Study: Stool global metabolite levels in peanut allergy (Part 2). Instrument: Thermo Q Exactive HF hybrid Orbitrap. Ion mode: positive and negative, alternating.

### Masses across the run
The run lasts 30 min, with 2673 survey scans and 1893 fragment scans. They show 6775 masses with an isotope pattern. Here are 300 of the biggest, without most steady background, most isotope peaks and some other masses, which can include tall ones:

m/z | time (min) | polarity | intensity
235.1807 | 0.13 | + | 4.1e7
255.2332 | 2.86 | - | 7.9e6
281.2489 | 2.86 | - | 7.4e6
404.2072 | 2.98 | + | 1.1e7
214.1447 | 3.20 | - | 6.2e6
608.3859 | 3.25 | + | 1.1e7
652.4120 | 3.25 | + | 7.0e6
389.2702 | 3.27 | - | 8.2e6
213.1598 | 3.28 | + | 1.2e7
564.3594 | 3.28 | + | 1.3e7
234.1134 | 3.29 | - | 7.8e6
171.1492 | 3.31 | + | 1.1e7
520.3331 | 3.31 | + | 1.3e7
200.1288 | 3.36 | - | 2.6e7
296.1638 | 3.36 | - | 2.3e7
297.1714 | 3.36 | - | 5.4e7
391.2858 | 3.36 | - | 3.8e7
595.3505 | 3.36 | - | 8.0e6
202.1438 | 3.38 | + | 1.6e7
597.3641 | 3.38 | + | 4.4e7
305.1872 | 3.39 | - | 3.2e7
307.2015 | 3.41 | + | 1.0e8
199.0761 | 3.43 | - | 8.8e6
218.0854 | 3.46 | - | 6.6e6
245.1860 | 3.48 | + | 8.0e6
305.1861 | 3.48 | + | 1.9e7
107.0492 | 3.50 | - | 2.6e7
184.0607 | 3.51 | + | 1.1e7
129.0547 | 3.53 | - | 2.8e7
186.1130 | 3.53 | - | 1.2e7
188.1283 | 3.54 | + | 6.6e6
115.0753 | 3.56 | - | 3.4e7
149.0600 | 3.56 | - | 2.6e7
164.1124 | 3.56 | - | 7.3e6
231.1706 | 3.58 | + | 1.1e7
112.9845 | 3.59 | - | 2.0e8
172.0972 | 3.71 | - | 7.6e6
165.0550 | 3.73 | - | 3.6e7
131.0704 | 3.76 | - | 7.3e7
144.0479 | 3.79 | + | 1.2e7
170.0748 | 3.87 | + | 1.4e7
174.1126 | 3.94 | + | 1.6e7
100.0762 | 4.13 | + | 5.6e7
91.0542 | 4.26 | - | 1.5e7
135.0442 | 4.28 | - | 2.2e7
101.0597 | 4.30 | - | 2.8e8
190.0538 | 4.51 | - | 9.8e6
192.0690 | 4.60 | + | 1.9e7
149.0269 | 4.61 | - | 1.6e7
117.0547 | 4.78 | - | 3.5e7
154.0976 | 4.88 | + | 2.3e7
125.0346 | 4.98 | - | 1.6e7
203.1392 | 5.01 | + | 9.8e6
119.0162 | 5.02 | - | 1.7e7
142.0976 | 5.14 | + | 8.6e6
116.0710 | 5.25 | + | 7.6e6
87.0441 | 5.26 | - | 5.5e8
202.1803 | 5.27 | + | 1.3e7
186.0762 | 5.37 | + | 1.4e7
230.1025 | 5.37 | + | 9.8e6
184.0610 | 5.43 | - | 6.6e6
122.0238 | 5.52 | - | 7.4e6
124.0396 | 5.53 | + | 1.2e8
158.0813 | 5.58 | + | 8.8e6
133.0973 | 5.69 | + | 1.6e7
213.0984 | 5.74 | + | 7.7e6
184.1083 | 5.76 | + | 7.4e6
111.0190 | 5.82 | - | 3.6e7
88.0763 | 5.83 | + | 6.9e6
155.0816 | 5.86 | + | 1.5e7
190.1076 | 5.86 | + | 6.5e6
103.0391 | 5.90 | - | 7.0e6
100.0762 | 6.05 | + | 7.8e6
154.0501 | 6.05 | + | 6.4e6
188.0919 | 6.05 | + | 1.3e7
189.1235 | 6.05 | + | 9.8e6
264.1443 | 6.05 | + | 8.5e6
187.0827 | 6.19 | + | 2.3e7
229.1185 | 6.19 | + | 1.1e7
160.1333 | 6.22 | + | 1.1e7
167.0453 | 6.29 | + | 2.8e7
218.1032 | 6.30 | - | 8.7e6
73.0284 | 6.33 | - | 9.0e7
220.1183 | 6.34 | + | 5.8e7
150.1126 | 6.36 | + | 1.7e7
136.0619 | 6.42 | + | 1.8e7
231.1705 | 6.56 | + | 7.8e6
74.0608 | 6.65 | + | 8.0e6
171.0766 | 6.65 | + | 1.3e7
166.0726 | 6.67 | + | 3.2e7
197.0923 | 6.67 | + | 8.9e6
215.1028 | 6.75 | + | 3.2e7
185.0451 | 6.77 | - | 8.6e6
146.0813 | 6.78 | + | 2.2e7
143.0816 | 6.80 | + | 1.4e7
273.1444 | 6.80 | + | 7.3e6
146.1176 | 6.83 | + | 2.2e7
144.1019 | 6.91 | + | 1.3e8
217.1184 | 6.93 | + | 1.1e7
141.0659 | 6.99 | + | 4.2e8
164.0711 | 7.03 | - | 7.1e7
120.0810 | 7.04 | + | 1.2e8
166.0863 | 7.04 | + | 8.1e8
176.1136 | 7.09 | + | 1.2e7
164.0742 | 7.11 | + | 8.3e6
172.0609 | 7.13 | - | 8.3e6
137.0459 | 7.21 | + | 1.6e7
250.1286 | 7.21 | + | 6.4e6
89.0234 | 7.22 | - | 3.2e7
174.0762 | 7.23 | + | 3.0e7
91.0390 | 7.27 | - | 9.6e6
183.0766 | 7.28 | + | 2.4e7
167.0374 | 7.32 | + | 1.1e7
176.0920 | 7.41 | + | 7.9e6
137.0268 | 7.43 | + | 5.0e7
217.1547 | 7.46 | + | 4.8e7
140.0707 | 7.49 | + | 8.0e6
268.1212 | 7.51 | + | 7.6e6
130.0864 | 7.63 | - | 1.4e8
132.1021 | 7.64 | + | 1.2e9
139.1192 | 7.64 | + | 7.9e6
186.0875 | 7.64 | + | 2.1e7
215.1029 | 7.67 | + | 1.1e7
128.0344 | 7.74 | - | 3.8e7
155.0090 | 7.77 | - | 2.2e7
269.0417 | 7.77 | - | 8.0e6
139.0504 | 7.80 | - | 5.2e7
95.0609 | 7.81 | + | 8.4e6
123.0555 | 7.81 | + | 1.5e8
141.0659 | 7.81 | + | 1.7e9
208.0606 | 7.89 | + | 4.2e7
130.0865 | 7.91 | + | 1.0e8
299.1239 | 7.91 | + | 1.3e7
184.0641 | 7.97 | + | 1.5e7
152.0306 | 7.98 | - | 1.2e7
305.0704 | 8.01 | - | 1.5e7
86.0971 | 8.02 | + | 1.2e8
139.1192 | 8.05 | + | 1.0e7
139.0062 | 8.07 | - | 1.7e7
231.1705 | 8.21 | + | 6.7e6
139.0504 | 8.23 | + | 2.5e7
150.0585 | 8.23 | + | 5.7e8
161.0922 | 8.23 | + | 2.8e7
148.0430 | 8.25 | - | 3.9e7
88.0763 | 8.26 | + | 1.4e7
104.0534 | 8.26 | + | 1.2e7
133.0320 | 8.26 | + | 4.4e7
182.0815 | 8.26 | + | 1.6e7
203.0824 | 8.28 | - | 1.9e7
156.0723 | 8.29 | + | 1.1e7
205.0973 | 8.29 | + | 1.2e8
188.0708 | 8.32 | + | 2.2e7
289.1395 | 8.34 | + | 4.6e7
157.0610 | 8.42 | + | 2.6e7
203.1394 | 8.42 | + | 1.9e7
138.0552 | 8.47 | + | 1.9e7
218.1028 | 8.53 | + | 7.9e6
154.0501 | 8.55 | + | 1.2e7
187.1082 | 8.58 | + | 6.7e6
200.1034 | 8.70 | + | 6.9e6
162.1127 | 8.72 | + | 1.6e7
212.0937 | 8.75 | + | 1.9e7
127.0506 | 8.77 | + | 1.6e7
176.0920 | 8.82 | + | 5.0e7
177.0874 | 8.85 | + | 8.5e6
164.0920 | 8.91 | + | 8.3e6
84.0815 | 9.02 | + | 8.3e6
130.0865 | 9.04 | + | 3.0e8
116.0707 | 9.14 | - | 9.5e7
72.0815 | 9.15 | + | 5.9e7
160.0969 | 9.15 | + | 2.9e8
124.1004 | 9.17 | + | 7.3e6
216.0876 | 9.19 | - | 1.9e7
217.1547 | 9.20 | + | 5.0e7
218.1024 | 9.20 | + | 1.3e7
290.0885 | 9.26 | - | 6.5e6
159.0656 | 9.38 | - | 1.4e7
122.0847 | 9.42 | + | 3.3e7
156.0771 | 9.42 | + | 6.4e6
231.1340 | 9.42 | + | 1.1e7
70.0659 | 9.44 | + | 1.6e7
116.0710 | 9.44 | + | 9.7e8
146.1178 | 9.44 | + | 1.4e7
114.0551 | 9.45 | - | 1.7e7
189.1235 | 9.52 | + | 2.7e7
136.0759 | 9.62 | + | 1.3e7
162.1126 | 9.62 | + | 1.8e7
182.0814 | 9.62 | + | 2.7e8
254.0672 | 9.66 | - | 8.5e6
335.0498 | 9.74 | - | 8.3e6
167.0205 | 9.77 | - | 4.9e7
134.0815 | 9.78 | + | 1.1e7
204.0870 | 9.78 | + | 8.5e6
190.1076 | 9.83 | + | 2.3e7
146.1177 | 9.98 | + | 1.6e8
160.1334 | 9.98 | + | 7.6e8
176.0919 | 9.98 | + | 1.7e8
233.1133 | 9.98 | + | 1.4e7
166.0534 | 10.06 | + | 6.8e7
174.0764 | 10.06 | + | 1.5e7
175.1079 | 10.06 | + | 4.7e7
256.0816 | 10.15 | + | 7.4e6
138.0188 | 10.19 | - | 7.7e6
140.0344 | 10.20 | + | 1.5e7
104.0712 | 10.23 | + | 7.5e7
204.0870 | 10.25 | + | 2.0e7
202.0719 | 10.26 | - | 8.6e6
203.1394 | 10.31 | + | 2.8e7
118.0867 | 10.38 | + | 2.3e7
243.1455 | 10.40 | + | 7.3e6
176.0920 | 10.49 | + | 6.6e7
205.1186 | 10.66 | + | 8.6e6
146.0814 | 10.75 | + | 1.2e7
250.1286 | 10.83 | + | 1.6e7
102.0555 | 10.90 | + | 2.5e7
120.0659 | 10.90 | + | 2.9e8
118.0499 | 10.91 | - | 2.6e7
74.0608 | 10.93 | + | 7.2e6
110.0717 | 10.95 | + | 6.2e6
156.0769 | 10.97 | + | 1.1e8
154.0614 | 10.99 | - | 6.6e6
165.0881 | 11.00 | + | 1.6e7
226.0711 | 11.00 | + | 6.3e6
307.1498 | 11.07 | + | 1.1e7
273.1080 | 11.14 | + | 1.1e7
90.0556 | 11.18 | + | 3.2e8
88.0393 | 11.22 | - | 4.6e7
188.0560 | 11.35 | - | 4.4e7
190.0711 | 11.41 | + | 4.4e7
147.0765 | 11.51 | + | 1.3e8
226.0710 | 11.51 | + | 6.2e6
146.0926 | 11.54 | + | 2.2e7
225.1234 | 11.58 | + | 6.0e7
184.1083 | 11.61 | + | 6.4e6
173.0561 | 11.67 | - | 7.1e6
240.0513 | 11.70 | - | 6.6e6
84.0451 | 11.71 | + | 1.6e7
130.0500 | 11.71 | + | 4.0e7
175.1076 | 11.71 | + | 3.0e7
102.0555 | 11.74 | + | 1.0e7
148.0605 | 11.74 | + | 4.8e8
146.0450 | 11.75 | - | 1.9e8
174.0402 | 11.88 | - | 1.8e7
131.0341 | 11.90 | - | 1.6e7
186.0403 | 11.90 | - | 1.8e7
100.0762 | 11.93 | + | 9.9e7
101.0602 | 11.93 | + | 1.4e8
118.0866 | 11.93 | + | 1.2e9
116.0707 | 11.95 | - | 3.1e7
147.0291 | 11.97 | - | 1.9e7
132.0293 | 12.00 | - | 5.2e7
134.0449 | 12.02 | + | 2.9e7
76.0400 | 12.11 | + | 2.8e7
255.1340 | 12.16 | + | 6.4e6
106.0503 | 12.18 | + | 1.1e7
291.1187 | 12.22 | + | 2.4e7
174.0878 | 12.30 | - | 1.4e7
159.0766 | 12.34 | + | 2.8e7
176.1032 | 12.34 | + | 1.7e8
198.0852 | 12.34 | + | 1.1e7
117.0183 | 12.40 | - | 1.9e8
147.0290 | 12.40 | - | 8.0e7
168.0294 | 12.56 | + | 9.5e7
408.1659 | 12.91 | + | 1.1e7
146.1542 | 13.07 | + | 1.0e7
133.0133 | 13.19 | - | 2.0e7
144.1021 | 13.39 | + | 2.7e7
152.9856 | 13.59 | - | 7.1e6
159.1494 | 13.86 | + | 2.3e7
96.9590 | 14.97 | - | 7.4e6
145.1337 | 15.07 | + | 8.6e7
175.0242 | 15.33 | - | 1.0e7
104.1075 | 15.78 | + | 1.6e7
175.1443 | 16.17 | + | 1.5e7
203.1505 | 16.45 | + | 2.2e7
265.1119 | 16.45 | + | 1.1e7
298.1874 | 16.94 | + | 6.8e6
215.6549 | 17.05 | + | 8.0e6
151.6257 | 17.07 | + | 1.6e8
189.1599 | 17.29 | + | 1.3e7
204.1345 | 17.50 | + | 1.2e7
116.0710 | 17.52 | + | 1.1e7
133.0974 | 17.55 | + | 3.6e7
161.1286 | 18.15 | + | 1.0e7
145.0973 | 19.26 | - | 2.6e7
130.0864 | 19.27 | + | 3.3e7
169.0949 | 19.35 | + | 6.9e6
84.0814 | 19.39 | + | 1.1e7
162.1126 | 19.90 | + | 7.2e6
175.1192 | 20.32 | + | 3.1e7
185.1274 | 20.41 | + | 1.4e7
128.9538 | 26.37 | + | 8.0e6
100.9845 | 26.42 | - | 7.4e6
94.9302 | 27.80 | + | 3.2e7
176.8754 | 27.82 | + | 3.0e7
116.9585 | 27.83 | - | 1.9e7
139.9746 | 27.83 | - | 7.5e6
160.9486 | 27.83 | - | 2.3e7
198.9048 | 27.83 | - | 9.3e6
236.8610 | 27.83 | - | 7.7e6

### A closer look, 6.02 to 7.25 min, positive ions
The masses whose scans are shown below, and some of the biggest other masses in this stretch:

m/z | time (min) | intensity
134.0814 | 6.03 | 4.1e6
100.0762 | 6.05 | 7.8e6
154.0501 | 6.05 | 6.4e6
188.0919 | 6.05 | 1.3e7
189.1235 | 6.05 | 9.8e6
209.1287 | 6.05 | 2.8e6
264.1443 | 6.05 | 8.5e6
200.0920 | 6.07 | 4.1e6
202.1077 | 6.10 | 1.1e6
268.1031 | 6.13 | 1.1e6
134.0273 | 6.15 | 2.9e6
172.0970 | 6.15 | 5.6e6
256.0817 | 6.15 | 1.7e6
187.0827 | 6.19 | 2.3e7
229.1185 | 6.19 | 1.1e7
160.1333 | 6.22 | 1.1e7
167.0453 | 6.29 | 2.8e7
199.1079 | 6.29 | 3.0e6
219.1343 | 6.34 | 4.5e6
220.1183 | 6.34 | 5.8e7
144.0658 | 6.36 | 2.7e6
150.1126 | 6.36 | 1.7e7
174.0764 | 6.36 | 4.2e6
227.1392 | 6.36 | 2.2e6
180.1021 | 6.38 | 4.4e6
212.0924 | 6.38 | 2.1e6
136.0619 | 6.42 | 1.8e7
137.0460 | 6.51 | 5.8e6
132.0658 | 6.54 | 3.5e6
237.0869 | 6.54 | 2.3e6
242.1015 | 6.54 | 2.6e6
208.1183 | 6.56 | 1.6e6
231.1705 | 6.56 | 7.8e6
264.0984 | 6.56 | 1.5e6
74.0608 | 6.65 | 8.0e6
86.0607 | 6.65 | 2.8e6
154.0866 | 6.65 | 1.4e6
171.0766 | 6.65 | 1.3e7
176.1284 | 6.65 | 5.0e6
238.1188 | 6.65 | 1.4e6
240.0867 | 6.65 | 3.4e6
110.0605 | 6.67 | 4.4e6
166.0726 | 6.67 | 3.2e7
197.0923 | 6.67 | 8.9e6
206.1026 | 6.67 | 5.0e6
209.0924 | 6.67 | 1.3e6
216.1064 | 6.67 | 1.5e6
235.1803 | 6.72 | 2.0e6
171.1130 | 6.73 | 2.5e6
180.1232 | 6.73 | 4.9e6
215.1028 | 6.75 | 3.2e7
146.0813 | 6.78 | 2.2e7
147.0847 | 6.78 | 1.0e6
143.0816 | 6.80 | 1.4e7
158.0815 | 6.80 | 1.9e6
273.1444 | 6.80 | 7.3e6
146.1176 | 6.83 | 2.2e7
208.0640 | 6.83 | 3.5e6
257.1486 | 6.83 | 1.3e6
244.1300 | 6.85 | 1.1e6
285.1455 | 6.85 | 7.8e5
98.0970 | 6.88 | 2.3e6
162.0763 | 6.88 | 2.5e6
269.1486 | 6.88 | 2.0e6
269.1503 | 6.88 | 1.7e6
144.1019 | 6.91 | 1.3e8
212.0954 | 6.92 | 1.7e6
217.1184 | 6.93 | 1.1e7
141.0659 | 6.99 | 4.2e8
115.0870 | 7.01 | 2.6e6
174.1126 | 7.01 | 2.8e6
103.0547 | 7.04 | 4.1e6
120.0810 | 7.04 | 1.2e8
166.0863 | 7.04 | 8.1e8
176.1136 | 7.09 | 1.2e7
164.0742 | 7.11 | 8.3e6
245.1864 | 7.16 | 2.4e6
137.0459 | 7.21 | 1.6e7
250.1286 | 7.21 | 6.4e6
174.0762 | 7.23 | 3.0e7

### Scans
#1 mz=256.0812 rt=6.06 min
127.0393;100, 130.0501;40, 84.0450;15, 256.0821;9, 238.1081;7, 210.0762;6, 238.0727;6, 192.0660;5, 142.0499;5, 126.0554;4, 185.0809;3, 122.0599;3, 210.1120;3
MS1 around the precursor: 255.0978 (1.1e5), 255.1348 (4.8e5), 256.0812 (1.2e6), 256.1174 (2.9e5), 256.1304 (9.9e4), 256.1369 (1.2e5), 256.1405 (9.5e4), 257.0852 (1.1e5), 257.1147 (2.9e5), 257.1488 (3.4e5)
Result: Ion C11H14NO6+, likely [M+H]+ of C11H13NO6; structure open. Likely class: Carboxylic acids and derivatives.
Peaks:
- 256.0821 = C11H14NO6+ precursor
- 238.0727 = C11H12NO5+ loss of H2O
- 210.0762 = C10H12NO4+ loss of CH2O2
- 192.0660 = C10H10NO3+ loss of CH2O2 + H2O
- 142.0499 = C6H8NO3+ loss of C5H6O3
- 130.0501 = C5H8NO3+ loss of C6H6O3
- 127.0393 = C6H7O3+ loss of C5H7NO3
- 84.0450 = C4H6NO+ loss of C7H8O5

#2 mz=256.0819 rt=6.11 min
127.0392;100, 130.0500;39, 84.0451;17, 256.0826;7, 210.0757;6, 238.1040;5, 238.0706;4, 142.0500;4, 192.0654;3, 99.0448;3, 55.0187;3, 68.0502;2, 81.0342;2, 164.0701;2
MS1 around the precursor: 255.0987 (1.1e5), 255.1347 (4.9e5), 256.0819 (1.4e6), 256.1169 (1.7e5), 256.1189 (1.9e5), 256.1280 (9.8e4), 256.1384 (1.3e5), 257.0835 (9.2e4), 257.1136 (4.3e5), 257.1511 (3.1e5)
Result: Ion C11H14NO6+, likely [M+H]+ of C11H13NO6; structure open. Likely class: Carboxylic acids and derivatives.
Peaks:
- 256.0826 = C11H14NO6+ precursor
- 210.0757 = C10H12NO4+ loss of CH2O2
- 130.0500 = C5H8NO3+ loss of C6H6O3
- 127.0392 = C6H7O3+ loss of C5H7NO3
- 84.0451 = C4H6NO+ loss of C7H8O5

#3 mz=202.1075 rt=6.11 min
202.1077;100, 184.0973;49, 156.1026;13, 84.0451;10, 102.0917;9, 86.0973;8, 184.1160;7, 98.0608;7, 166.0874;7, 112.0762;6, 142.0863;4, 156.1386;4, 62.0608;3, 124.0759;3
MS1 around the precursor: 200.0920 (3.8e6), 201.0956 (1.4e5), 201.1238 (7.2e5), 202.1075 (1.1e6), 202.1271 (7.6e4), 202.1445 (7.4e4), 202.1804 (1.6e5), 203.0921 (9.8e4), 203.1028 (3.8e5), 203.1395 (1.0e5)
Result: Ion formula C9H16NO4+; adduct and structure open.
Peaks:
- 202.1077 = C9H16NO4+ precursor
- 184.0973 = C9H14NO3+ loss of H2O
- 166.0874 = C9H12NO2+ loss of 2 H2O
- 156.1026 = C8H14NO2+ loss of CH2O2
- 142.0863 = C7H12NO2+ loss of C2H4O2
- 124.0759 = C7H10NO+ loss of C2H6O3
- 112.0762 = C6H10NO+ loss of C3H6O3
- 102.0917 = C5H12NO+ loss of C4H4O3
- 98.0608 = C5H8NO+ loss of C4H8O3
- 86.0973 = C5H12N+ loss of C4H4O4
- 84.0451 = C4H6NO+ loss of C5H10O3
- 62.0608 = C2H8NO+ loss of C7H8O3

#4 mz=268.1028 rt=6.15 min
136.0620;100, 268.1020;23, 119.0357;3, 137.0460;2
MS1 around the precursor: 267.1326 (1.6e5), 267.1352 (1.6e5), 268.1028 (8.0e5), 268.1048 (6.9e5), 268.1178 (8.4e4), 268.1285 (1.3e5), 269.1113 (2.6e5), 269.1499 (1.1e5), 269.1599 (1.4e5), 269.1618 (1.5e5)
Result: Ion formula probably C10H14N5O4+. Likely class: Purine nucleosides. The spectrum may be mixed.
Peaks:
- 268.1020 = C10H14N5O4+ precursor
- 136.0620 = C5H6N5+ loss of C5H8O4
Structure candidates for C10H13N5O4 [M+H]+, most likely first:
- Adenosine, Nc1ncnc2c1ncn2C1OC(CO)C(O)C1O 27%
- none of these 73%

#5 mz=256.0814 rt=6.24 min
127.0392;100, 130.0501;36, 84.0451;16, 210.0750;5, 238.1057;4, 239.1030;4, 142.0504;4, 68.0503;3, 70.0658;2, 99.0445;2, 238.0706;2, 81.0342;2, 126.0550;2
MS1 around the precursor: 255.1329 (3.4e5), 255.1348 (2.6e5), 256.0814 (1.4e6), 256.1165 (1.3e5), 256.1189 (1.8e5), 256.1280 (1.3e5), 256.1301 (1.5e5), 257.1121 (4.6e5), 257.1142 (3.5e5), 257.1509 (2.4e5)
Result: Ion C11H14NO6+, likely [M+H]+ of C11H13NO6; structure open. Likely class: Carboxylic acids and derivatives.
Peaks:
- 210.0750 = C10H12NO4+ loss of CH2O2
- 130.0501 = C5H8NO3+ loss of C6H6O3
- 127.0392 = C6H7O3+ loss of C5H7NO3
- 84.0451 = C4H6NO+ loss of C7H8O5

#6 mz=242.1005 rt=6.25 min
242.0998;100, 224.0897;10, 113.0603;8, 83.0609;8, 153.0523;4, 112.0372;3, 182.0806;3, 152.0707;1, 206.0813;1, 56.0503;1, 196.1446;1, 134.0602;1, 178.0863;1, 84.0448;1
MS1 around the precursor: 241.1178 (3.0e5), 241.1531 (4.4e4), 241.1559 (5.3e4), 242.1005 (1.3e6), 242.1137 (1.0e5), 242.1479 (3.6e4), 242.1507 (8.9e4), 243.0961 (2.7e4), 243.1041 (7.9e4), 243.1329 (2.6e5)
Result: [M+Na]+ of C9H17NO5; best candidate, uncertain: pantothenic acid, CC(C)(CO)C(O)C(=O)NCCC(=O)O.
Peaks:
- 242.0998 = C9H17NNaO5+ precursor
- 224.0897 = C9H15NNaO4+ loss of H2O
- 182.0806 = C9H12NO3+
- 153.0523 = C6H10NaO3+ loss of C3H7NO2
- 152.0707 = C8H10NO2+
- 134.0602 = C8H8NO+
- 113.0603 = C6H9O2+ loss of C3H8NNaO3
- 112.0372 = C3H7NNaO2+ loss of C6H10O3
- 84.0448 = C4H6NO+ loss of C5H11NaO4
- 56.0503 = C3H6N+ loss of C6H11NaO5
Structure candidates for C9H17NO5 [M+Na]+, most likely first:
- pantothenic acid, CC(C)(CO)C(O)C(=O)NCCC(=O)O 58%
- none of these 42%

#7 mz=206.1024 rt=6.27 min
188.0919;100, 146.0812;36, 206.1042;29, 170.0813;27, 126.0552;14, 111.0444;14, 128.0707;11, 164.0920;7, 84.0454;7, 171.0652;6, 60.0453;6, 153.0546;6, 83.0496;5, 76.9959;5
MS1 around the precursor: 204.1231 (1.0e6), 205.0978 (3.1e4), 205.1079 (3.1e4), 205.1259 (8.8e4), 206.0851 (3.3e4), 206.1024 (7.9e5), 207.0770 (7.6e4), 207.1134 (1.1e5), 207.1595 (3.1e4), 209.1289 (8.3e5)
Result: Ion C8H16NO5+, likely [M+H]+ of C8H15NO5; structure open.
Peaks:
- 206.1042 = C8H16NO5+ precursor
- 188.0919 = C8H14NO4+ loss of H2O
- 171.0652 = C8H11O4+ loss of H2O + NH3
- 170.0813 = C8H12NO3+ loss of 2 H2O
- 164.0920 = C6H14NO4+ loss of C2H2O
- 153.0546 = C8H9O3+ loss of 2 H2O + NH3
- 146.0812 = C6H12NO3+ loss of C2H4O2
- 128.0707 = C6H10NO2+ loss of C2H6O3
- 126.0552 = C6H8NO2+
- 111.0444 = C6H7O2+
- 84.0454 = C4H6NO+ loss of C4H10O4
- 83.0496 = C5H7O+ loss of C3H9NO4
- 60.0453 = C2H6NO+ loss of C6H10O4
Structure candidates, most likely first:
- 1-Deoxy-N-acetylglucosamine, CC(=O)NC1COC(CO)C(O)C1O as [M+H]+ 24%
- N-(1,3,4,5,6-pentahydroxyhexan-2-yl)acetamide, CC(=O)NC(CO)C(O)C(O)C(O)CO as [M+H-H2O]+ 8%
- CC(=O)NC1C(O)COC(CO)C1O as [M+H]+ 7%
- CC(=O)NCC1OC(CO)C(O)C1O as [M+H]+ 6%
- CC(=O)NC1COC(C(O)CO)C1O as [M+H]+ 5%
- none of these 50%

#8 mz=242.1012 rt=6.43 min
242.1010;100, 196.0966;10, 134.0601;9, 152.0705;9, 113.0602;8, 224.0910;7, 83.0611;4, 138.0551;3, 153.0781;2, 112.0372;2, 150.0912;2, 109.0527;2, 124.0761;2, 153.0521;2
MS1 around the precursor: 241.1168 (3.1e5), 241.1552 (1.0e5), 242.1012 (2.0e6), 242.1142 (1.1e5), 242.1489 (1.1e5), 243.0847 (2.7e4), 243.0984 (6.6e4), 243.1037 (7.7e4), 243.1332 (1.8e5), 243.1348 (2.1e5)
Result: Ion formula probably C9H17NNaO5+. Likely class: Carboxylic acids and derivatives. A better scan would help confirm this.
Peaks:
- 242.1010 = C9H17NNaO5+ precursor
- 224.0910 = C9H15NNaO4+ loss of H2O
- 153.0781 = C8H11NO2+•
- 153.0521 = C6H10NaO3+ loss of C3H7NO2
- 152.0705 = C8H10NO2+
- 150.0912 = C9H12NO+
- 138.0551 = C7H8NO2+
- 134.0601 = C8H8NO+
- 124.0761 = C7H10NO+
- 113.0602 = C6H9O2+ loss of C3H8NNaO3
- 112.0372 = C3H7NNaO2+ loss of C6H10O3
- 109.0527 = C6H7NO+•

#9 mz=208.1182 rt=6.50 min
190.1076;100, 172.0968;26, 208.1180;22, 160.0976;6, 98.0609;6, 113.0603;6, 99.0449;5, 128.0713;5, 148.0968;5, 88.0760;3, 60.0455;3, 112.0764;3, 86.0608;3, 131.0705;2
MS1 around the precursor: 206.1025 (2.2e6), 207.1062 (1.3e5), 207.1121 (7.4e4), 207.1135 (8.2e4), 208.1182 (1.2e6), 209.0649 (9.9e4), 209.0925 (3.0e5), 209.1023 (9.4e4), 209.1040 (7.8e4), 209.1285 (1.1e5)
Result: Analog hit: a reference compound | OCCCNCC(O)C(O)C(O)CO | [M+H]+ | delta -2.0157 | -H2. 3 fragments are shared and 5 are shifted. Likely C8H17NO5, observed as [M+H]+. The formula is firmer than the structure.
Peaks:
- 208.1180 = C8H18NO5+ precursor
- 190.1076 = C8H16NO4+ loss of H2O
- 172.0968 = C8H14NO3+ loss of 2 H2O
- 128.0713 = C6H10NO2+
- 99.0449 = C5H7O2+
- 88.0760 = C4H10NO+ loss of C4H8O4
- 86.0608 = C4H8NO+ loss of C4H10O4

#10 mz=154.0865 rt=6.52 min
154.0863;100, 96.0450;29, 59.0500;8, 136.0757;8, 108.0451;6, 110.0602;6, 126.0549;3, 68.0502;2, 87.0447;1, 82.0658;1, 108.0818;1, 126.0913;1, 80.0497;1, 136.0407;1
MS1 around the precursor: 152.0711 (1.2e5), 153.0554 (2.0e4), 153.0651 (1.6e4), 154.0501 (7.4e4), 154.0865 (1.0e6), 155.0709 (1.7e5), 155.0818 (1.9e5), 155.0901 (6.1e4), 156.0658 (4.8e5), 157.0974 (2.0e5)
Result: Ion formula C8H12NO2+; adduct and structure open.
Peaks:
- 154.0863 = C8H12NO2+ precursor
- 136.0757 = C8H10NO+ loss of H2O
- 126.0549 = C6H8NO2+ loss of C2H4
- 110.0602 = C6H8NO+ loss of C2H4O
- 108.0451 = C6H6NO+ loss of C2H6O
- 96.0450 = C5H6NO+ loss of C3H6O
- 87.0447 = C4H7O2+ loss of C4H5N
- 68.0502 = C4H6N+ loss of C4H6O2
- 59.0500 = C3H7O+ loss of C5H5NO

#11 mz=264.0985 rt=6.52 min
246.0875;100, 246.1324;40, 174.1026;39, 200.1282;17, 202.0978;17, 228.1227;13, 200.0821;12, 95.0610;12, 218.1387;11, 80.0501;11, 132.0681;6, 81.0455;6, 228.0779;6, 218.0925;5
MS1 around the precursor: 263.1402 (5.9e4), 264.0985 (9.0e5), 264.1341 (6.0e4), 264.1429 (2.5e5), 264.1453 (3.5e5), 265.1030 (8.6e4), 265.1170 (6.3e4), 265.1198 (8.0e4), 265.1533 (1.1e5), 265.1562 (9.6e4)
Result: Ion C12H14N3O4+, likely [M+H]+ of C12H13N3O4; structure open.
Peaks:
- 246.0875 = C12H12N3O3+ loss of H2O
- 228.0779 = C12H10N3O2+ loss of 2 H2O
- 218.0925 = C11H12N3O2+ loss of CH2O2
- 202.0978 = C11H12N3O+ loss of CH2O3
- 200.0821 = C11H10N3O+ loss of CH2O2 + H2O
- 174.1026 = C10H12N3+ loss of C2H2O4
- 95.0610 = C5H7N2+ loss of C7H7NO4
- 81.0455 = C4H5N2+ loss of C8H9NO4
- 80.0501 = C5H6N+ loss of C7H8N2O4
Structure candidates for C12H13N3O4 [M+H]+, most likely first:
- O=Cc1ccc(CO)n1C(Cc1cnc[nH]1)C(=O)O (in silico) 15%
- none of these 85%

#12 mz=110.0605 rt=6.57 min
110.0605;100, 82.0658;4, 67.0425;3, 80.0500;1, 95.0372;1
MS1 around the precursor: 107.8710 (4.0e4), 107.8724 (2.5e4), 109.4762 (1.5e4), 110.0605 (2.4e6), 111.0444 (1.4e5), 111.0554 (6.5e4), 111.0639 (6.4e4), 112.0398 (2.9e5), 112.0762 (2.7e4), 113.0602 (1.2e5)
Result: Ion C6H8NO+, likely [M+H]+ of C6H7NO; structure open.
Peaks:
- 110.0605 = C6H8NO+ precursor
- 95.0372 = C5H5NO+•
- 82.0658 = C5H8N+ loss of CO
- 80.0500 = C5H6N+ loss of CH2O
Structure candidates for C6H7NO [M+H]+, most likely first:
- Cn1cccc1C=O 25%
- 3-Hydroxy-2-methylpyridine, Cc1ncccc1O 10%
- 6-Methyl-3-hydroxypyridine, Cc1ccc(O)cn1 3%
- none of these 62%

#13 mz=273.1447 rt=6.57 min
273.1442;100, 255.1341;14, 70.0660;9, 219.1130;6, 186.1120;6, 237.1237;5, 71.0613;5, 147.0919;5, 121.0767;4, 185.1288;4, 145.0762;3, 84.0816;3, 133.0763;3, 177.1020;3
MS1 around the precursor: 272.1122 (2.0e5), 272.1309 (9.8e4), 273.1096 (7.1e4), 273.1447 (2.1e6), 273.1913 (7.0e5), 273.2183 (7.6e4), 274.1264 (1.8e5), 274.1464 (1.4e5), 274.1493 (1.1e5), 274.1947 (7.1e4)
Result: Ion formula probably C12H21N2O5+.
Peaks:
- 273.1442 = C12H21N2O5+ precursor
- 255.1341 = C12H19N2O4+ loss of H2O
- 237.1237 = C12H17N2O3+ loss of 2 H2O
- 219.1130 = C12H15N2O2+ loss of 3 H2O
- 186.1120 = C9H16NO3+ loss of C3H5NO2
- 185.1288 = C9H17N2O2+ loss of C3H4O3
- 177.1020 = C10H13N2O+
- 147.0919 = C9H11N2+
- 145.0762 = C9H9N2+
- 133.0763 = C8H9N2+
- 121.0767 = C7H9N2+ loss of C5H12O5
- 84.0816 = C5H10N+ loss of C7H11NO5
- 71.0613 = C3H7N2+
- 70.0660 = C4H8N+

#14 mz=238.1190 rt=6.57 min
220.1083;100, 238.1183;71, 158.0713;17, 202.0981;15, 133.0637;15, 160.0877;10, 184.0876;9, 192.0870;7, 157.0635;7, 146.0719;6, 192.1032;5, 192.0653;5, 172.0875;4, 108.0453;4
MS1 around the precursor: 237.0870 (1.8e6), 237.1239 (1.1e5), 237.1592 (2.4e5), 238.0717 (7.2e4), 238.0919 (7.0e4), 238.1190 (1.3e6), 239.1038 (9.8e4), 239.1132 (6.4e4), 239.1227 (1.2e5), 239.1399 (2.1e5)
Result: Ion formula probably C11H16N3O3+.
Peaks:
- 238.1183 = C11H16N3O3+ precursor
- 220.1083 = C11H14N3O2+ loss of H2O
- 202.0981 = C11H12N3O+ loss of 2 H2O
- 192.0653 = C10H10NO3+ loss of CH6N2
- 184.0876 = C11H10N3+ loss of 3 H2O
- 172.0875 = C10H10N3+
- 160.0877 = C9H10N3+ loss of C2H6O3
- 158.0713 = C9H8N3+
- 146.0719 = C8H8N3+ loss of C3H8O3
- 133.0637 = C7H7N3+•

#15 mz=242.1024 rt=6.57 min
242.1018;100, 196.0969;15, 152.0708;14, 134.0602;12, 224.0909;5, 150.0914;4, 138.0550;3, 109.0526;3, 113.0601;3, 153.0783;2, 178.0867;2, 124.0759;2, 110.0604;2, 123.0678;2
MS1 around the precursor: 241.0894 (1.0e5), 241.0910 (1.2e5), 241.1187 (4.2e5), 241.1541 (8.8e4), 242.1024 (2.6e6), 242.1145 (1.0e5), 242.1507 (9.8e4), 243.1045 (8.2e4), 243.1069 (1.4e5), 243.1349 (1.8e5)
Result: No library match. Formula: undetermined. Losses from the precursor: H2O to 224.0909, CH2O2 to 196.0969, CH2O2 + H2O to 178.0867, C5H7NO3 to 113.0601.

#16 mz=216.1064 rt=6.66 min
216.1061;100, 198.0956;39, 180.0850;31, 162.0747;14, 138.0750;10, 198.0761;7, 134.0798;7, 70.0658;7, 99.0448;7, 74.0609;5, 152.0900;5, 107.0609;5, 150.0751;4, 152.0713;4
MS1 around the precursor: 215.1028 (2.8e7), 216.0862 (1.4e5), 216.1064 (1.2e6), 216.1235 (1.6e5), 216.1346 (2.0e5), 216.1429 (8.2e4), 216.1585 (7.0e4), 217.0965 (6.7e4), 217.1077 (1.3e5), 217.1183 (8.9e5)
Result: Ion formula C9H15N2O4+; adduct and structure open. What was isolated is the M+1 isotope of that ion.

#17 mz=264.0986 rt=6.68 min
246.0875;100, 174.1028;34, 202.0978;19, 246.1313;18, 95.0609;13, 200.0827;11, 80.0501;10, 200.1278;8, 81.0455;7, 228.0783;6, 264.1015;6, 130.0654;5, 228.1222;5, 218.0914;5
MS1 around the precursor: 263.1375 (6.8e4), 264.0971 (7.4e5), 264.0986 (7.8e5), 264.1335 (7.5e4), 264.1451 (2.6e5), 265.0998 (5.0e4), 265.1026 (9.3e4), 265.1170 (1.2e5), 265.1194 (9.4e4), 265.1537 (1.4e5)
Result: Ion C12H14N3O4+, likely [M+H]+ of C12H13N3O4; structure open.
Peaks:
- 246.0875 = C12H12N3O3+ loss of H2O
- 228.0783 = C12H10N3O2+ loss of 2 H2O
- 218.0914 = C11H12N3O2+ loss of CH2O2
- 202.0978 = C11H12N3O+ loss of CH2O3
- 200.0827 = C11H10N3O+ loss of CH2O2 + H2O
- 174.1028 = C10H12N3+ loss of C2H2O4
- 130.0654 = C9H8N+ loss of C3H6N2O4
- 95.0609 = C5H7N2+ loss of C7H7NO4
- 81.0455 = C4H5N2+ loss of C8H9NO4
- 80.0501 = C5H6N+ loss of C7H8N2O4
Structure candidates for C12H13N3O4 [M+H]+, most likely first:
- O=Cc1ccc(CO)n1C(Cc1cnc[nH]1)C(=O)O (in silico) 15%
- none of these 85%

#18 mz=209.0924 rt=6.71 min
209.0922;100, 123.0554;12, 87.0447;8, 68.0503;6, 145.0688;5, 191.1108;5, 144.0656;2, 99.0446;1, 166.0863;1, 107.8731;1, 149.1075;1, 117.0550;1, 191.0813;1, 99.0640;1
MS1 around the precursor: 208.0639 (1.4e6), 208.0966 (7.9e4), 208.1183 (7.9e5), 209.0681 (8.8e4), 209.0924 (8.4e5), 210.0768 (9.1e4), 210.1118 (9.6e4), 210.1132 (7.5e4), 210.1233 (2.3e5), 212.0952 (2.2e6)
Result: Ion formula C10H13N2O3+; adduct and structure open. Another ion of the same compound would help confirm this.
Peaks:
- 209.0922 = C10H13N2O3+ precursor
- 191.0813 = C10H11N2O2+ loss of H2O
- 166.0863 = C9H12NO2+ loss of HNCO
- 144.0656 = C6H10NO3+ loss of C4H3N
- 123.0554 = C6H7N2O+ loss of C4H6O2
- 117.0550 = C5H9O3+ loss of C5H4N2
- 99.0446 = C5H7O2+ loss of C5H6N2O
- 87.0447 = C4H7O2+ loss of C6H6N2O
- 68.0503 = C4H6N+ loss of C6H7NO3

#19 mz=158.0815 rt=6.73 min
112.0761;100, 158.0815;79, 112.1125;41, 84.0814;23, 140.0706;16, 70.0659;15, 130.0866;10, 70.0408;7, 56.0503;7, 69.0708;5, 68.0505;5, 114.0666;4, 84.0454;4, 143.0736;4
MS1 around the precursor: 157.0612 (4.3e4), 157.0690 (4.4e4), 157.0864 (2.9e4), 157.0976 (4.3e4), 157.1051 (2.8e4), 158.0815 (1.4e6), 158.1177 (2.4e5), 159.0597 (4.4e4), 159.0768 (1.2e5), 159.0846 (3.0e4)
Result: Ion formula C7H12NO3+; adduct and structure open.
Peaks:
- 158.0815 = C7H12NO3+ precursor
- 140.0706 = C7H10NO2+ loss of H2O
- 130.0866 = C6H12NO2+ loss of CO
- 112.0761 = C6H10NO+ loss of CH2O2
- 84.0814 = C5H10N+ loss of C2H2O3
- 70.0659 = C4H8N+ loss of C3H4O3
- 69.0708 = C5H9+ loss of C2H3NO3
- 68.0505 = C4H6N+ loss of C3H6O3
- 56.0503 = C3H6N+ loss of C4H6O3
Structure candidates, most likely first:
- 2-(ethylamino)pentanedioic acid, CCNC(CCC(=O)O)C(=O)O as [M+H-H2O]+ 10%
- 1-ethyl-5-oxopyrrolidine-2-carboxylic acid, CCN1C(=O)CCC1C(=O)O as [M+H]+ 6%
- none of these 84%

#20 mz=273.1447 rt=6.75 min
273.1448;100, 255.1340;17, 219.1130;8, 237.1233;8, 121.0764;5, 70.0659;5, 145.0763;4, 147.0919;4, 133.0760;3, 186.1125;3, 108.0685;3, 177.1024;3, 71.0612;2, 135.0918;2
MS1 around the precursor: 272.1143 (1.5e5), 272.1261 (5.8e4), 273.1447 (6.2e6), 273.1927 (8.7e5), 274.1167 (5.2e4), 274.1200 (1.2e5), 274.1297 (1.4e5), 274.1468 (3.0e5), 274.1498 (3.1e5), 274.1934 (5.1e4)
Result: Ion C12H21N2O5+, likely [M+H]+ of C12H20N2O5; structure open. Likely class: Diazines.
Peaks:
- 273.1448 = C12H21N2O5+ precursor
- 255.1340 = C12H19N2O4+ loss of H2O
- 237.1233 = C12H17N2O3+ loss of 2 H2O
- 219.1130 = C12H15N2O2+ loss of 3 H2O
- 186.1125 = C9H16NO3+ loss of C3H5NO2
- 177.1024 = C10H13N2O+
- 147.0919 = C9H11N2+
- 145.0763 = C9H9N2+
- 135.0918 = C8H11N2+ loss of C4H10O5
- 133.0760 = C8H9N2+
- 121.0764 = C7H9N2+ loss of C5H12O5
- 108.0685 = C6H8N2+•
- 71.0612 = C3H7N2+
- 70.0659 = C4H8N+
Structure candidates for C12H20N2O5 [M+H]+, most likely first:
- 4-[5-(3,4-dihydroxybutyl)pyrazin-2-yl]butane-1,2,3-triol, OCC(O)CCc1cnc(CC(O)C(O)CO)cn1 16%
- 4-[5-(2,3-dihydroxybutyl)pyrazin-2-yl]butane-1,2,3-triol, CC(O)C(O)Cc1cnc(CC(O)C(O)CO)cn1 4%
- none of these 80%

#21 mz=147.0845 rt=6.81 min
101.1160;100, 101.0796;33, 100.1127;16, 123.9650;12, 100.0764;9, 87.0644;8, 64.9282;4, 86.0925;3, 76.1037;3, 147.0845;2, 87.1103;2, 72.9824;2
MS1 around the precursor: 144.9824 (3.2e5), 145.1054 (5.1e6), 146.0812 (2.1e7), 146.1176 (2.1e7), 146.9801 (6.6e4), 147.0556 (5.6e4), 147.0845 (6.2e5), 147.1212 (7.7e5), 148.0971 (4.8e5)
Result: Ion formula C6H12NO3+; adduct and structure open. What was isolated is the M+1 isotope of that ion. The spectrum may be mixed.

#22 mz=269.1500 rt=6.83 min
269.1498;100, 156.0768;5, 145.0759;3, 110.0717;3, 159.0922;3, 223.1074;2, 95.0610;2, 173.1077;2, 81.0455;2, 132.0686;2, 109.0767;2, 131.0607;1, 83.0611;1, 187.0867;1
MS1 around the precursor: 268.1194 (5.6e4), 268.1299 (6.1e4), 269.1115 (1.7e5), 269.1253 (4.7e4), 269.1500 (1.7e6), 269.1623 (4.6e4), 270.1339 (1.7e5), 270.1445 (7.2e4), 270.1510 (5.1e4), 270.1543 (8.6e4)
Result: Ion formula probably C13H21N2O4+. The call may need more than this one scan.
Peaks:
- 269.1498 = C13H21N2O4+ precursor
- 223.1074 = C11H15N2O3+ loss of C2H6O
- 187.0867 = C11H11N2O+
- 173.1077 = C11H13N2+
- 159.0922 = C10H11N2+
- 145.0759 = C9H9N2+
- 132.0686 = C8H8N2+•
- 131.0607 = C8H7N2+
- 109.0767 = C6H9N2+ loss of C7H12O4
- 95.0610 = C5H7N2+ loss of C8H14O4
- 83.0611 = C4H7N2+ loss of C9H14O4
- 81.0455 = C4H5N2+ loss of C9H16O4

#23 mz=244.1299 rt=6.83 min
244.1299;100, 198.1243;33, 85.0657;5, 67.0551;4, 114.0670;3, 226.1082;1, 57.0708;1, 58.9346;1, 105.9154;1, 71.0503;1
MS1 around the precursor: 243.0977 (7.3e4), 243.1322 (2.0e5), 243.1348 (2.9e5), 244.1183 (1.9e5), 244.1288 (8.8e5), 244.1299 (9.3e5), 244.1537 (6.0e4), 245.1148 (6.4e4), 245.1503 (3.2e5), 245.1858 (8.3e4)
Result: Ion formula C10H18N3O4+; adduct and structure open. Likely class: Carboxylic acids and derivatives. A better scan would help confirm this. The spectrum may be mixed.
Peaks:
- 244.1299 = C10H18N3O4+ precursor
- 198.1243 = C9H16N3O2+ loss of CH2O2
- 114.0670 = C4H8N3O+ loss of C6H10O3
- 85.0657 = C5H9O+ loss of C5H9N3O3
- 67.0551 = C5H7+ loss of C5H11N3O4
- 57.0708 = C4H9+ loss of C6H9N3O4
Structure candidates, most likely first:
- glutaminylproline, NC(=O)CCC(N)C(=O)N1CCCC1C(=O)O as [M+H]+ 14%
- PyroGlu-Pro, O=C1CCC(C(=O)N2CCCC2C(=O)O)N1 as [M+NH4]+ 8%
- none of these 78%

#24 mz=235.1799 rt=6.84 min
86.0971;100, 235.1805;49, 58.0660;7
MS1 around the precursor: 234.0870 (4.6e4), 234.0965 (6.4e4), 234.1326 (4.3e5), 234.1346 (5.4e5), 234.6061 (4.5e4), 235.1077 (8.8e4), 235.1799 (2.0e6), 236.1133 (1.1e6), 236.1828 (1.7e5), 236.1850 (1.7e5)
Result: Ion C14H23N2O+, likely [M+H]+ of C14H22N2O; structure open.
Peaks:
- 235.1805 = C14H23N2O+ precursor
- 86.0971 = C5H12N+ loss of C9H11NO
- 58.0660 = C3H8N+ loss of C11H15NO

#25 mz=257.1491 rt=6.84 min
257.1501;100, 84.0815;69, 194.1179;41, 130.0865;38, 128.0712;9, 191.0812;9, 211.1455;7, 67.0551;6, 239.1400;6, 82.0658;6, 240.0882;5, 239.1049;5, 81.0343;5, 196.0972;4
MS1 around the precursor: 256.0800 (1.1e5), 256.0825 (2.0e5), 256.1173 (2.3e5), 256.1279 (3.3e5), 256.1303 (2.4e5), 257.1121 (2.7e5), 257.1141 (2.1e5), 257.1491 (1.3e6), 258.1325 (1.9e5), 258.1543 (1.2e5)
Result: Ion C12H21N2O4+, likely [M+H]+ of C12H20N2O4; structure open. Likely class: Carboxylic acids and derivatives.
Peaks:
- 257.1501 = C12H21N2O4+ precursor
- 239.1400 = C12H19N2O3+ loss of H2O
- 211.1455 = C11H19N2O2+ loss of CH2O2
- 196.0972 = C10H14NO3+ loss of C2H7NO
- 194.1179 = C11H16NO2+ loss of CH5NO2
- 191.0812 = C10H11N2O2+
- 130.0865 = C6H12NO2+ loss of C6H9NO2
- 128.0712 = C6H10NO2+ loss of C6H11NO2
- 84.0815 = C5H10N+ loss of C7H11NO4
- 82.0658 = C5H8N+ loss of C7H13NO4
- 81.0343 = C5H5O+ loss of C7H16N2O3
- 67.0551 = C5H7+ loss of C7H14N2O4

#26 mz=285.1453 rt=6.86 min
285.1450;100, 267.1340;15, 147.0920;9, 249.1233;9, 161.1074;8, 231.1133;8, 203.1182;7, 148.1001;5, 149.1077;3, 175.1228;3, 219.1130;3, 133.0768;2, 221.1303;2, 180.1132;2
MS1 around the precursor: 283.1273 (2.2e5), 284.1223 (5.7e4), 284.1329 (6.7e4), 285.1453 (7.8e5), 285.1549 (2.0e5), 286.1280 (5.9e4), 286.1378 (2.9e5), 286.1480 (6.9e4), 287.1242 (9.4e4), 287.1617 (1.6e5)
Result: Ion formula probably C13H21N2O5+.
Peaks:
- 285.1450 = C13H21N2O5+ precursor
- 267.1340 = C13H19N2O4+ loss of H2O
- 249.1233 = C13H17N2O3+ loss of 2 H2O
- 231.1133 = C13H15N2O2+ loss of 3 H2O
- 221.1303 = C12H17N2O2+ loss of CH2O2 + H2O
- 219.1130 = C12H15N2O2+
- 203.1182 = C12H15N2O+
- 175.1228 = C11H15N2+ loss of C2H6O5
- 161.1074 = C10H13N2+ loss of C3H8O5
- 149.1077 = C9H13N2+ loss of C4H8O5
- 148.1001 = C9H12N2+•
- 147.0920 = C9H11N2+ loss of C4H10O5
- 133.0768 = C8H9N2+ loss of C5H12O5

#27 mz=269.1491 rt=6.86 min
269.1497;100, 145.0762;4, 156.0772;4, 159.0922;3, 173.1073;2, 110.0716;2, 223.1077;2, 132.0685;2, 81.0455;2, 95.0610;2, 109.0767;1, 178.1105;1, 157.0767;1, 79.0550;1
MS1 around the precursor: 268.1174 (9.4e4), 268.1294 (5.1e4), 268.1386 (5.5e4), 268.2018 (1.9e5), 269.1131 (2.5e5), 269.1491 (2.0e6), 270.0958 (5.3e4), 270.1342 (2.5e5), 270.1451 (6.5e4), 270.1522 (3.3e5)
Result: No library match. Formula: undetermined. Losses from the precursor: C2H6O to 223.1077. Fragments with one fitting formula: 109.0767 C6H9N2+, 95.0610 C5H7N2+, 81.0455 C4H5N2+, 79.0550 C6H7+.

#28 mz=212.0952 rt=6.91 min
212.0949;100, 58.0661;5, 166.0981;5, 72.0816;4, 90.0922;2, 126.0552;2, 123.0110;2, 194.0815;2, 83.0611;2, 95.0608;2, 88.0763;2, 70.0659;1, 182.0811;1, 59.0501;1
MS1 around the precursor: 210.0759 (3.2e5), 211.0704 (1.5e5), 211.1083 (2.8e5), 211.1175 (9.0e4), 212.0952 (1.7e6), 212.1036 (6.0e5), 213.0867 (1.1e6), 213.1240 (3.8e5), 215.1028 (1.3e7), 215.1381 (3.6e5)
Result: Ion formula probably C7H18NO4S+.
Peaks:
- 212.0949 = C7H18NO4S+ precursor
- 126.0552 = C6H8NO2+
- 123.0110 = C3H7O3S+ loss of C4H11NO
- 90.0922 = C4H12NO+ loss of C3H6O3S
- 88.0763 = C4H10NO+ loss of C3H8O3S
- 72.0816 = C4H10N+ loss of C3H8O4S
- 70.0659 = C4H8N+
- 59.0501 = C3H7O+ loss of C4H11NO3S
- 58.0661 = C3H8N+ loss of C4H10O4S
Structure candidates for C7H17NO4S [M+H]+, most likely first:
- C[N+](C)(CCO)CCCS(=O)(=O)[O-] 23%
- none of these 77%

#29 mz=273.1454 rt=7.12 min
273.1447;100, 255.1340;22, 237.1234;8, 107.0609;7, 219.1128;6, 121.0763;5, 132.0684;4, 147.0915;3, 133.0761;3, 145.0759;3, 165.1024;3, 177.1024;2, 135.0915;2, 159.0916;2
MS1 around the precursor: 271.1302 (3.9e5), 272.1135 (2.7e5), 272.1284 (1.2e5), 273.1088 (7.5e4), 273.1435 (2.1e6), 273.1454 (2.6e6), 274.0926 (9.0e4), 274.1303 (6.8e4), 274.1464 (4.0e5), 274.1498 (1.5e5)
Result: Ion C12H21N2O5+, likely [M+H]+ of C12H20N2O5; structure open. Likely class: Diazines.
Peaks:
- 273.1447 = C12H21N2O5+ precursor
- 255.1340 = C12H19N2O4+ loss of H2O
- 237.1234 = C12H17N2O3+ loss of 2 H2O
- 219.1128 = C12H15N2O2+ loss of 3 H2O
- 177.1024 = C10H13N2O+
- 165.1024 = C9H13N2O+ loss of C3H8O4
- 159.0916 = C10H11N2+
- 147.0915 = C9H11N2+
- 145.0759 = C9H9N2+
- 135.0915 = C8H11N2+ loss of C4H10O5
- 133.0761 = C8H9N2+
- 132.0684 = C8H8N2+•
- 121.0763 = C7H9N2+ loss of C5H12O5
- 107.0609 = C6H7N2+ loss of C6H14O5
Structure candidates for C12H20N2O5 [M+H]+, most likely first:
- 4-[5-(3,4-dihydroxybutyl)pyrazin-2-yl]butane-1,2,3-triol, OCC(O)CCc1cnc(CC(O)C(O)CO)cn1 16%
- 4-[5-(2,3-dihydroxybutyl)pyrazin-2-yl]butane-1,2,3-triol, CC(O)C(O)Cc1cnc(CC(O)C(O)CO)cn1 4%
- none of these 80%

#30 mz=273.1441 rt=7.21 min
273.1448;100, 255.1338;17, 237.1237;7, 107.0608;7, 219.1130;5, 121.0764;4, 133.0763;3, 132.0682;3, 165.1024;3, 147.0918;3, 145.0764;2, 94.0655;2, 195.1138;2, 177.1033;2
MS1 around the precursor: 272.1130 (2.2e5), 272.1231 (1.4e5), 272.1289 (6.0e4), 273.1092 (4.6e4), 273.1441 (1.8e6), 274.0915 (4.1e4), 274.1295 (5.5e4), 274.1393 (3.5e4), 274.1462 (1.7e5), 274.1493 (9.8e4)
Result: Ion C12H21N2O5+, likely [M+H]+ of C12H20N2O5; structure open. Likely class: Diazines.
Peaks:
- 273.1448 = C12H21N2O5+ precursor
- 255.1338 = C12H19N2O4+ loss of H2O
- 237.1237 = C12H17N2O3+ loss of 2 H2O
- 219.1130 = C12H15N2O2+ loss of 3 H2O
- 195.1138 = C10H15N2O2+ loss of C2H6O3
- 177.1033 = C10H13N2O+
- 165.1024 = C9H13N2O+ loss of C3H8O4
- 147.0918 = C9H11N2+
- 145.0764 = C9H9N2+
- 133.0763 = C8H9N2+
- 132.0682 = C8H8N2+•
- 121.0764 = C7H9N2+ loss of C5H12O5
- 107.0608 = C6H7N2+ loss of C6H14O5
- 94.0655 = C6H8N+ loss of C6H13NO5
Structure candidates for C12H20N2O5 [M+H]+, most likely first:
- 4-[5-(3,4-dihydroxybutyl)pyrazin-2-yl]butane-1,2,3-triol, OCC(O)CCc1cnc(CC(O)C(O)CO)cn1 16%
- 4-[5-(2,3-dihydroxybutyl)pyrazin-2-yl]butane-1,2,3-triol, CC(O)C(O)Cc1cnc(CC(O)C(O)CO)cn1 4%
- none of these 80%

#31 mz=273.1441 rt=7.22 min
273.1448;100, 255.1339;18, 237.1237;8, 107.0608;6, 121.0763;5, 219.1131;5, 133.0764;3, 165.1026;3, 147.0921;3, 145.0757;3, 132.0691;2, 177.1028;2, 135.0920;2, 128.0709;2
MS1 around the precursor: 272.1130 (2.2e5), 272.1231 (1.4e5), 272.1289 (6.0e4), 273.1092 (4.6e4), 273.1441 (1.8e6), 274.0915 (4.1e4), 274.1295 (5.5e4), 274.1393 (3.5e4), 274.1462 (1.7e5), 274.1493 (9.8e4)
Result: Ion C12H21N2O5+, likely [M+H]+ of C12H20N2O5; structure open. Likely class: Diazines.
Peaks:
- 273.1448 = C12H21N2O5+ precursor
- 255.1339 = C12H19N2O4+ loss of H2O
- 237.1237 = C12H17N2O3+ loss of 2 H2O
- 219.1131 = C12H15N2O2+ loss of 3 H2O
- 177.1028 = C10H13N2O+
- 165.1026 = C9H13N2O+ loss of C3H8O4
- 147.0921 = C9H11N2+
- 145.0757 = C9H9N2+
- 135.0920 = C8H11N2+ loss of C4H10O5
- 133.0764 = C8H9N2+
- 132.0691 = C8H8N2+•
- 128.0709 = C6H10NO2+ loss of C6H11NO3
- 121.0763 = C7H9N2+ loss of C5H12O5
- 107.0608 = C6H7N2+ loss of C6H14O5
Structure candidates for C12H20N2O5 [M+H]+, most likely first:
- 4-[5-(3,4-dihydroxybutyl)pyrazin-2-yl]butane-1,2,3-triol, OCC(O)CCc1cnc(CC(O)C(O)CO)cn1 16%
- 4-[5-(2,3-dihydroxybutyl)pyrazin-2-yl]butane-1,2,3-triol, CC(O)C(O)Cc1cnc(CC(O)C(O)CO)cn1 4%
- none of these 80%

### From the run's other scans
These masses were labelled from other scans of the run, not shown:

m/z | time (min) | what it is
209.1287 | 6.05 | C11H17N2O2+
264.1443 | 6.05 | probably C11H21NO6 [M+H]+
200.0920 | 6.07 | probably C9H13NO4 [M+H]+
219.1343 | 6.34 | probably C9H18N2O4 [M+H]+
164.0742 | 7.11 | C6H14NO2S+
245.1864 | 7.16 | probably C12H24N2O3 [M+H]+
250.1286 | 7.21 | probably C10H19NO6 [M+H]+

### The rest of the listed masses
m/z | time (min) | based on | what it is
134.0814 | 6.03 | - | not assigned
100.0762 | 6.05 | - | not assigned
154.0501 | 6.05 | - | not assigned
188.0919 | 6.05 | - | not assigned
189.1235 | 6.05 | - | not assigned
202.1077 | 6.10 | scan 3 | C9H16NO4+
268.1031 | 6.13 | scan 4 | tentatively C10H14N5O4+ (the spectrum may be mixed)
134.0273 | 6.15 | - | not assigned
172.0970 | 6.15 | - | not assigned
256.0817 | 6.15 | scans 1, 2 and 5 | probably C11H13NO6 [M+H]+
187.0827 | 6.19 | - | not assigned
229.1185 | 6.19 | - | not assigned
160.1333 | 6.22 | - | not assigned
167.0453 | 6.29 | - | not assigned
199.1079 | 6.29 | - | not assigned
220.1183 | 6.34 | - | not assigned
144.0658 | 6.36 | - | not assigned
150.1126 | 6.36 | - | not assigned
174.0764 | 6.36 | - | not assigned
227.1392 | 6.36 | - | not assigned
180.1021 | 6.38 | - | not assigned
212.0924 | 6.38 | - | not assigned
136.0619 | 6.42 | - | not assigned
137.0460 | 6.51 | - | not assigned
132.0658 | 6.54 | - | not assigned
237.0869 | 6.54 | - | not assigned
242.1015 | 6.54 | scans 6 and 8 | tentatively pantothenic acid, C9H17NO5 [M+Na]+
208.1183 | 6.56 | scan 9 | probably C8H17NO5 [M+H]+
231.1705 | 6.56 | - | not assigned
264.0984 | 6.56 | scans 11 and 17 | probably C12H13N3O4 [M+H]+
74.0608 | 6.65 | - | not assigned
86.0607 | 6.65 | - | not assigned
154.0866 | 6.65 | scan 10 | C8H12NO2+
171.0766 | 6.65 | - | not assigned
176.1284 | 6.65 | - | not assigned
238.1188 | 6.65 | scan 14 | tentatively C11H16N3O3+
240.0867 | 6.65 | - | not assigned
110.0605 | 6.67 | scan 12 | probably C6H7NO [M+H]+
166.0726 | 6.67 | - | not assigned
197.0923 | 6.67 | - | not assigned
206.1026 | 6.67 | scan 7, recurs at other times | probably C8H15NO5 [M+H]+ (perhaps background, or a peak's tail)
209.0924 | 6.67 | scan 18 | probably C10H13N2O3+
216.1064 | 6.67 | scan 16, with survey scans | probably an isotope peak of 215.1028
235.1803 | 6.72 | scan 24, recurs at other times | probably C14H22N2O [M+H]+ (perhaps background, or a peak's tail)
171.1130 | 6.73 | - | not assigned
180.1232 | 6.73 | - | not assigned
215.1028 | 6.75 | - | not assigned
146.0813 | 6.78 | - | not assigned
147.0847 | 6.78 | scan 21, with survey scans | probably an isotope peak of 146.0813
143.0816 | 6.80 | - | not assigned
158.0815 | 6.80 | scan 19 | C7H12NO3+
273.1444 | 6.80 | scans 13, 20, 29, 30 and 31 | probably C12H20N2O5 [M+H]+
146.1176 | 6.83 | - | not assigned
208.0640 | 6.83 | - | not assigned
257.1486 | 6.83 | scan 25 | probably C12H20N2O4 [M+H]+
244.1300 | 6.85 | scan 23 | probably C10H18N3O4+ (the spectrum may be mixed)
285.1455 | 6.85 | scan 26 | tentatively C13H21N2O5+
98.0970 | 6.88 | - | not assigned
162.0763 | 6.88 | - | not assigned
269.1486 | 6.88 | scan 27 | not assigned
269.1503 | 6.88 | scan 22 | tentatively C13H21N2O4+
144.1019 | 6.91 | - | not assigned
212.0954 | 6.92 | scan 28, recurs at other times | tentatively C7H18NO4S+ (perhaps background, or a peak's tail)
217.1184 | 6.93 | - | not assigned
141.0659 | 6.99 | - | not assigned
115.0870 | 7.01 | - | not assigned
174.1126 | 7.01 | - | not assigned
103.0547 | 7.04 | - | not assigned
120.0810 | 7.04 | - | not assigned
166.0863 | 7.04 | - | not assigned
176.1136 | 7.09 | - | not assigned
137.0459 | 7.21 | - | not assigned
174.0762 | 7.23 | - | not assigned